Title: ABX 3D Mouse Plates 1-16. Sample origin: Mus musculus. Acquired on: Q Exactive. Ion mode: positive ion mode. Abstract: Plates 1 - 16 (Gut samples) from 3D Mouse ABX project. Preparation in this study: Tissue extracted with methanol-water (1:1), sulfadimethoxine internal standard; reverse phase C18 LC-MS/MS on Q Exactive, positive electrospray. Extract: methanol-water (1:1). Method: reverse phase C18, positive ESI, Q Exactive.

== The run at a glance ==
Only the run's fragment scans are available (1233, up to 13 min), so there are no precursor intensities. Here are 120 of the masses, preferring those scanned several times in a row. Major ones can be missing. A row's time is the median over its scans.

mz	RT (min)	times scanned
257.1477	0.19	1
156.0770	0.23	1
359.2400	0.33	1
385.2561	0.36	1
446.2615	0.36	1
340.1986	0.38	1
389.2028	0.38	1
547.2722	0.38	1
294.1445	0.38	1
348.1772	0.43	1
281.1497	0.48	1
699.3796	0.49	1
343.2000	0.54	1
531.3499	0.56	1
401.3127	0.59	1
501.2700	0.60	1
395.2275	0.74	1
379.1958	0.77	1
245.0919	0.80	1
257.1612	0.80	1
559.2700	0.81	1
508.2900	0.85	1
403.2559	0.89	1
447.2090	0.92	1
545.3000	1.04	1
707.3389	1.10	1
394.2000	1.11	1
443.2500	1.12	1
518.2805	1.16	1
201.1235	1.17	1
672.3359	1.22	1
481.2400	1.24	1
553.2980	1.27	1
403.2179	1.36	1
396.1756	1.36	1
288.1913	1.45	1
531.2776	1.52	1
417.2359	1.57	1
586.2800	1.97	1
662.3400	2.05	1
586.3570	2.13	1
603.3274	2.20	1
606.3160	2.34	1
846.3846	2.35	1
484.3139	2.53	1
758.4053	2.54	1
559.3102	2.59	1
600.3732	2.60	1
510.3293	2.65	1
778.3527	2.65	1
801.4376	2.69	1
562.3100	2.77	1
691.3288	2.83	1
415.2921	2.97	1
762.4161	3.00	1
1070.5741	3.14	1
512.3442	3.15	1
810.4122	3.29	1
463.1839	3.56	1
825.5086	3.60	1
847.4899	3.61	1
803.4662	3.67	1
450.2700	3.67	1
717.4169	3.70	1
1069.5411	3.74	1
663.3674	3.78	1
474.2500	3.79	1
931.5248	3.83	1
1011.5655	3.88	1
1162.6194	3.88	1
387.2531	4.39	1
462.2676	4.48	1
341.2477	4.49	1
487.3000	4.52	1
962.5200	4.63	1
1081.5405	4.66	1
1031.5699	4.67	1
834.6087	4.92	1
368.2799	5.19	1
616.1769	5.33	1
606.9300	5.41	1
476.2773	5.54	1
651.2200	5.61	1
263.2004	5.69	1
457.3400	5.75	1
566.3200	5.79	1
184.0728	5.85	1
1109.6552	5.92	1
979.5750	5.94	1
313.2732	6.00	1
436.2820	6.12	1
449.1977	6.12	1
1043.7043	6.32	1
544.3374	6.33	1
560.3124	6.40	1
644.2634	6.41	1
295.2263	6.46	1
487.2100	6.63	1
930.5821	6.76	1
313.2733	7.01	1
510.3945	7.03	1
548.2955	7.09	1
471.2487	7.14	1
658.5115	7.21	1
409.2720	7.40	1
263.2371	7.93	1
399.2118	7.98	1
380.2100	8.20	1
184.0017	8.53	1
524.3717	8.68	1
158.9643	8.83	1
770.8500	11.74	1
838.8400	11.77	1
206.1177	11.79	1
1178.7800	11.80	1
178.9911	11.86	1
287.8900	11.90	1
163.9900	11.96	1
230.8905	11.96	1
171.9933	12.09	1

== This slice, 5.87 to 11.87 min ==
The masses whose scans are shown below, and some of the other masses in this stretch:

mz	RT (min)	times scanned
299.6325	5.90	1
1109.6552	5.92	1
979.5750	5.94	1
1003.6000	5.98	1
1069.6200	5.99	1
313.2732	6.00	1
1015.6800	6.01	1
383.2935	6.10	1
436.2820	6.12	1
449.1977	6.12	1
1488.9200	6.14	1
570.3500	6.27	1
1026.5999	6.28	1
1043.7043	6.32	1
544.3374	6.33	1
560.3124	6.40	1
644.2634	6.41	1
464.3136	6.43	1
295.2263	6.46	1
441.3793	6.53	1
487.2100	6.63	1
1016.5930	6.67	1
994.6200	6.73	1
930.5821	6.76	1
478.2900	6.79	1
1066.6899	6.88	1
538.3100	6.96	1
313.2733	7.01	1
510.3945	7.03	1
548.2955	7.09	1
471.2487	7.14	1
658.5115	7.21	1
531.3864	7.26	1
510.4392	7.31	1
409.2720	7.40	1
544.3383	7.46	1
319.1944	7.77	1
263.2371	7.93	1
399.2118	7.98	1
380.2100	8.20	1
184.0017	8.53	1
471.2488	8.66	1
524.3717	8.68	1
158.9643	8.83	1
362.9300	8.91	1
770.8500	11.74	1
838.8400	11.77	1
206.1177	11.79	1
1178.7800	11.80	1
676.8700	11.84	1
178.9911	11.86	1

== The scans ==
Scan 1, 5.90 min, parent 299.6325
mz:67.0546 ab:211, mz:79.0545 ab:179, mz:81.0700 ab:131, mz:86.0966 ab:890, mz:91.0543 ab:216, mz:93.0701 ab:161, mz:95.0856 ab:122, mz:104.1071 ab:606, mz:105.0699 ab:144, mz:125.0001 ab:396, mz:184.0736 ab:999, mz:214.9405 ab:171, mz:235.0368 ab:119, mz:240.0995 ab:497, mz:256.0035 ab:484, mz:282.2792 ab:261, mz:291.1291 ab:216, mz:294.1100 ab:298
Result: By mass alone: 95.0856 C7H11+, 93.0701 C7H9+, 91.0543 C7H7+, 86.0966 C5H12N+, 81.0700 C6H9+, 79.0545 C6H7+, 67.0546 C5H7+. Often a marker: 91.0543 (benzyl or tropylium); isomers are possible.

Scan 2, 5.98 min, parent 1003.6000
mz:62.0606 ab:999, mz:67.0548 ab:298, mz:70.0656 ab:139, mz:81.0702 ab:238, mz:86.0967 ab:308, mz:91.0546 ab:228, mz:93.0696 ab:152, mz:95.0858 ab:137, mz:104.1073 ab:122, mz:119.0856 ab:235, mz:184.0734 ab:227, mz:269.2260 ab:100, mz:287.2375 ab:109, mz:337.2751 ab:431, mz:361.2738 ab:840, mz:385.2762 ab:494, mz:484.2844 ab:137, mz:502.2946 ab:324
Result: By mass alone: 119.0856 C9H11+, 104.1073 C5H14NO+, 95.0858 C7H11+, 93.0696 C7H9+, 91.0546 C7H7+, 86.0967 C5H12N+, 81.0702 C6H9+, 70.0656 C4H8N+, 67.0548 C5H7+, 62.0606 C2H8NO+. Often a marker: 91.0546 (benzyl or tropylium); isomers are possible.

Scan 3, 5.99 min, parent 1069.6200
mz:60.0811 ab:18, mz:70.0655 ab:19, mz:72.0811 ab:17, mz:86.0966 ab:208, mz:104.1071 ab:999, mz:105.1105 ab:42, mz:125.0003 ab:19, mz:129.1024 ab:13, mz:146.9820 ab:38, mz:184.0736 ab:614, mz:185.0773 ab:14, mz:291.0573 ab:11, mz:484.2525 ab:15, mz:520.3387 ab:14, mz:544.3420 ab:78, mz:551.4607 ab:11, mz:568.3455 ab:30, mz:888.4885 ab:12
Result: By mass alone: 104.1071 C5H14NO+, 86.0966 C5H12N+. Often a marker: 104.1071 (choline); isomers are possible.

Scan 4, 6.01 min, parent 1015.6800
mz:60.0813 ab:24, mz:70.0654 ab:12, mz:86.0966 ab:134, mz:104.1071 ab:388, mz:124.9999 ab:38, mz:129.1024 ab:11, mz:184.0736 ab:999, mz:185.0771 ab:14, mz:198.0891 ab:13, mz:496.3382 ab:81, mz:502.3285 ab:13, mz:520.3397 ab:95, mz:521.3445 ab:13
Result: By mass alone: 104.1071 C5H14NO+, 86.0966 C5H12N+. Often a marker: 104.1071 (choline); isomers are possible.

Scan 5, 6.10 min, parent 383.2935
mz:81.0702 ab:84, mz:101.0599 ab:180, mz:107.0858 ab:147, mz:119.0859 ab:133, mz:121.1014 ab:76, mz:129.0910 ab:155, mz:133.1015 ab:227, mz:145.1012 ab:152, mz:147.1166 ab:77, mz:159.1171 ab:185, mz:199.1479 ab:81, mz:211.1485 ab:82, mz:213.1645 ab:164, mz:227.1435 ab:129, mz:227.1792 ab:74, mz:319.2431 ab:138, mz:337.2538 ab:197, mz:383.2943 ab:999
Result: Likely formula C26H42O4 ([M+H-2H2O]+, ion C26H39O2+). (p = 0.85). Likely class: Steroids and steroid derivatives.
Annotated peaks:
  81.0702 C6H9+
  101.0599 C5H9O2+
  107.0858 C8H11+
  119.0859 C9H11+
  121.1014 C9H13+
  133.1015 C10H13+
  145.1012 C11H13+
  147.1166 C11H15+
  159.1171 C12H15+
  199.1479 C15H19+
  211.1485 C16H19+
  213.1645 C16H21+
  227.1435 C16H19O+
  227.1792 C17H23+
  319.2431 C24H31+
  337.2538 C24H33O+ (C2H6O lost)
  383.2943 C26H39O2+ precursor
Possible structures for C26H42O4 [M+H-2H2O]+ (probability):
  CCOC(=O)CCC(C)C1CCC2C3C(O)CC4=CC(O)CCC4(C)C3CCC12C (in silico), p=0.15
  not listed, p=0.85

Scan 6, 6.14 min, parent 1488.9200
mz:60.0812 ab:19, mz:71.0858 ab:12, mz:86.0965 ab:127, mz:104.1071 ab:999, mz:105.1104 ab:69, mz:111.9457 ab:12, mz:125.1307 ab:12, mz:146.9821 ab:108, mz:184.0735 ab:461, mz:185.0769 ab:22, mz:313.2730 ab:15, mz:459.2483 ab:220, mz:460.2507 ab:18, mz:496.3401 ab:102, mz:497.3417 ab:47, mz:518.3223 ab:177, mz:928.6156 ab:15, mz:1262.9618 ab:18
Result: By mass alone: 104.1071 C5H14NO+, 86.0965 C5H12N+. Often a marker: 104.1071 (choline); isomers are possible.

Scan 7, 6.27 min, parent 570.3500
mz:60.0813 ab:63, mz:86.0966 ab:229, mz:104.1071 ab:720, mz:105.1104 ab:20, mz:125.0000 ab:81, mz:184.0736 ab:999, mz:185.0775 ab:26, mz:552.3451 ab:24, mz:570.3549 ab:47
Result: By mass alone: 104.1071 C5H14NO+, 86.0966 C5H12N+, 60.0813 C3H10N+. Often a marker: 104.1071 (choline); isomers are possible.

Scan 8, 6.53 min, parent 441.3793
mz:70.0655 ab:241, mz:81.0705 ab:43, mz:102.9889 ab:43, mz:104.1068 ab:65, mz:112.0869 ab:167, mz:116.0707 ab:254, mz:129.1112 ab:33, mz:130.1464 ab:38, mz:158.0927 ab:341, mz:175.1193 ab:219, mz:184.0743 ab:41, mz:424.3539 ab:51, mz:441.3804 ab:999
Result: Tentatively CCCCCCCCCCCCCCCCCC(=O)NC(CCCN=C(N)N)C(=O)O or a related isomer (C24H48N4O3, [M+H]+). (p = 0.68).
Annotated peaks:
  70.0655 C4H8N+
  81.0705 C6H9+
  104.1068 C5H14NO+
  112.0869 C5H10N3+
  116.0707 C5H10NO2+
  158.0927 C6H12N3O2+
  175.1193 C6H15N4O2+
  424.3539 C24H46N3O3+ (NH3 lost)
  441.3804 C24H49N4O3+ precursor
Possible structures for C24H48N4O3 [M+H]+ (probability):
  CCCCCCCCCCCCCCCCCC(=O)NC(CCCN=C(N)N)C(=O)O, p=0.26
  not listed, p=0.74

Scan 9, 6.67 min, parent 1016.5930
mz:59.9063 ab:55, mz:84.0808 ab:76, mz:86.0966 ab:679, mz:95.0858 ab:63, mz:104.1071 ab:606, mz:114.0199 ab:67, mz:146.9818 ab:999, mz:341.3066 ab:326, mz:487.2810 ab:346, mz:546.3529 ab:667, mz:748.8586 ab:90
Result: By mass alone: 104.1071 C5H14NO+, 95.0858 C7H11+, 86.0966 C5H12N+, 84.0808 C5H10N+. Often a marker: 104.1071 (choline), 86.0966 (leucine or isoleucine immonium); isomers are possible.

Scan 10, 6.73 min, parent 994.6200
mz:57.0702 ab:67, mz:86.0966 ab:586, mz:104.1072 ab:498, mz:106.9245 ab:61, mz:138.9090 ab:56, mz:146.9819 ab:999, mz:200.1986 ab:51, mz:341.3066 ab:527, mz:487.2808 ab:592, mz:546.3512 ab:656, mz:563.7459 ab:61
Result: By mass alone: 104.1072 C5H14NO+, 86.0966 C5H12N+, 57.0702 C4H9+. Often a marker: 104.1072 (choline), 86.0966 (leucine or isoleucine immonium); isomers are possible.

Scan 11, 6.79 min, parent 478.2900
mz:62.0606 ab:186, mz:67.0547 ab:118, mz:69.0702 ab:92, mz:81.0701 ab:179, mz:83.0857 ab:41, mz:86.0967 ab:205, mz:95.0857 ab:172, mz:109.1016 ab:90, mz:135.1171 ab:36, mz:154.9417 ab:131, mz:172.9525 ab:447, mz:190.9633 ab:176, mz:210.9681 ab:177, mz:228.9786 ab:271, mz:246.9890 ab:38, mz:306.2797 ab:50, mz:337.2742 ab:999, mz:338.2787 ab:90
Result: By mass alone: 109.1016 C8H13+, 95.0857 C7H11+, 86.0967 C5H12N+, 81.0701 C6H9+, 69.0702 C5H9+, 67.0547 C5H7+, 62.0606 C2H8NO+. Often a marker: 86.0967 (leucine or isoleucine immonium); isomers are possible.

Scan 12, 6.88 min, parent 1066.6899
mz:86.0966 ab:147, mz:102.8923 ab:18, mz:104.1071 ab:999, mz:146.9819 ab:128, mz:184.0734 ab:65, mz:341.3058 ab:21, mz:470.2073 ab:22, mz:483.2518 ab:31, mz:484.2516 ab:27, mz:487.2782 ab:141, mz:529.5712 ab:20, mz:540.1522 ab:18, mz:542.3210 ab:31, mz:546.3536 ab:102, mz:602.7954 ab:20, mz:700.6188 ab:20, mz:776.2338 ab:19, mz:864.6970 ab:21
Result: By mass alone: 104.1071 C5H14NO+, 86.0966 C5H12N+. Often a marker: 104.1071 (choline); isomers are possible.

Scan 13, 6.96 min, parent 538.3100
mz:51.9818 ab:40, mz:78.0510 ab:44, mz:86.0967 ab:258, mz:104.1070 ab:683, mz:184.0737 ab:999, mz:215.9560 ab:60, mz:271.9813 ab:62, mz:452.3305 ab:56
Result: By mass alone: 104.1070 C5H14NO+, 86.0967 C5H12N+. Often a marker: 104.1070 (choline); isomers are possible.

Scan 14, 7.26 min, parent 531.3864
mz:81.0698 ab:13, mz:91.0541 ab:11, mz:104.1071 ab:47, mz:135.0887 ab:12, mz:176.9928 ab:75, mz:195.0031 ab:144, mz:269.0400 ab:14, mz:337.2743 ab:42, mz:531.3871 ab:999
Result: Ion formula C27H56NaO8+; adduct and structure open. This ion alone may not settle the call.

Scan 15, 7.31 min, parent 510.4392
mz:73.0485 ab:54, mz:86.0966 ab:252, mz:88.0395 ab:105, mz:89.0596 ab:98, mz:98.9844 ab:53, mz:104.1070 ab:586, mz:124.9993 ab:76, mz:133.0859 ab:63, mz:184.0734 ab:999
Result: By mass alone: 133.0859 C6H13O3+, 104.1070 C5H14NO+, 89.0596 C4H9O2+, 88.0395 C3H6NO2+, 86.0966 C5H12N+. Often a marker: 104.1070 (choline); isomers are possible. Tentative formulas, best first: C31H57N3NaO+, score 0.43.

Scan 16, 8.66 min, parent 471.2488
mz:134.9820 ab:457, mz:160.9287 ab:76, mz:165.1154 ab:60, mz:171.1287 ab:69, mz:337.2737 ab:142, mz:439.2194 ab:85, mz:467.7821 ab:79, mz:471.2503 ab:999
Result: Likely formula C22H41O7P ([M+Na]+, ion C22H41NaO7P+). (p = 0.90). Likely class: Glycerophospholipids. A better scan would help confirm this.
Annotated peaks:
  134.9820 CH5NaO4P+
  337.2737 C21H37O3+
  471.2503 C22H41NaO7P+ precursor
Possible structures for C22H41O7P [M+Na]+ (probability):
  CCCCCC=CCC=CCCCCCCCC(=O)OCC(O)COP(=O)(O)OC, p=0.37
  CCCCCC=CCC=CCCCCCCCC(=O)OC(CO)COP(=O)(O)OC (in silico), p=0.04
  not listed, p=0.59

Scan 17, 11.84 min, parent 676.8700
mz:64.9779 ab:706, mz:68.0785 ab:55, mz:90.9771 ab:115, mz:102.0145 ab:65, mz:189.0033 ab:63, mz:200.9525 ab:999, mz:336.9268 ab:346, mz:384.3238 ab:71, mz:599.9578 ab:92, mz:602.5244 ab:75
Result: Reads as inorganic or metal-containing ion. (p = 0.80)

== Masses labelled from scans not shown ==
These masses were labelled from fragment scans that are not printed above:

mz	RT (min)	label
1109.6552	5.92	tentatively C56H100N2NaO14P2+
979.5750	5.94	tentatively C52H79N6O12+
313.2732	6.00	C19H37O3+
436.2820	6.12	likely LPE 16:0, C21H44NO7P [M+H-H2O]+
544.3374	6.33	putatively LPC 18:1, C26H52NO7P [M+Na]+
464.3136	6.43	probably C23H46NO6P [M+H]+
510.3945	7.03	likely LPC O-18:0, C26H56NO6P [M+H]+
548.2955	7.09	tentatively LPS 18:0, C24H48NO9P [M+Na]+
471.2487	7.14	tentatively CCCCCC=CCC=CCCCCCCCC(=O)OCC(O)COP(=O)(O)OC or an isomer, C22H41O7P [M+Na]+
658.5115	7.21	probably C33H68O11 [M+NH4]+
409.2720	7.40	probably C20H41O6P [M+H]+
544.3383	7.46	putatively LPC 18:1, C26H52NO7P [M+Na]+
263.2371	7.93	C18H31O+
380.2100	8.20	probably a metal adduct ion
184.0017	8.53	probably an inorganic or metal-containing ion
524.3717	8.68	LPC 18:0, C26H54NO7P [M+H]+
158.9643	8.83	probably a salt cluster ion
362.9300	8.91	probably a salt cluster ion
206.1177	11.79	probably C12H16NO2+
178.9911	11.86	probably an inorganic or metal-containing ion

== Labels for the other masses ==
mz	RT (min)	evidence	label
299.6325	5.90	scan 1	unknown
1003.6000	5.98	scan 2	unknown
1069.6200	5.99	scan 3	unknown
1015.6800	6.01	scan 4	unknown
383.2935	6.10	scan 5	probably C26H42O4 [M+H-2H2O]+
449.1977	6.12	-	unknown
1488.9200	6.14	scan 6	unknown
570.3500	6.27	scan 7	unknown
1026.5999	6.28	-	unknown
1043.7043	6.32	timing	probably [2M+H]+ of the molecule that gives 544.3374 (putatively LPC 18:1)
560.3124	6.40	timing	probably [M+K]+ of the molecule that gives 544.3374 (putatively LPC 18:1)
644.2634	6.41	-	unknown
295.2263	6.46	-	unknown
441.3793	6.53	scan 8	tentatively CCCCCCCCCCCCCCCCCC(=O)NC(CCCN=C(N)N)C(=O)O or an isomer, C24H48N4O3 [M+H]+
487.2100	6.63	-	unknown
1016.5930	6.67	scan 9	unknown
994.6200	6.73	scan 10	unknown
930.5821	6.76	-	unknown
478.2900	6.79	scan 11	unknown
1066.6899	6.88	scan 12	unknown
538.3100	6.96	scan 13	unknown
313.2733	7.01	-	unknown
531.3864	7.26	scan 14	probably C27H56NaO8+
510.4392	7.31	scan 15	unknown
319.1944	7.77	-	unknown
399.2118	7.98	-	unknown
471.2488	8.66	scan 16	probably C22H41O7P [M+Na]+
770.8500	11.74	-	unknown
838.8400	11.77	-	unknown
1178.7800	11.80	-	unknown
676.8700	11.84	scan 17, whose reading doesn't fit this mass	unknown

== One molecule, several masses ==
- At 6.33 min, 3 masses probably come from one molecule, putatively LPC 18:1 (C26H52NO7P): 544.3374 [M+Na]+, 560.3124 [M+K]+ and 1043.7043 [2M+H]+.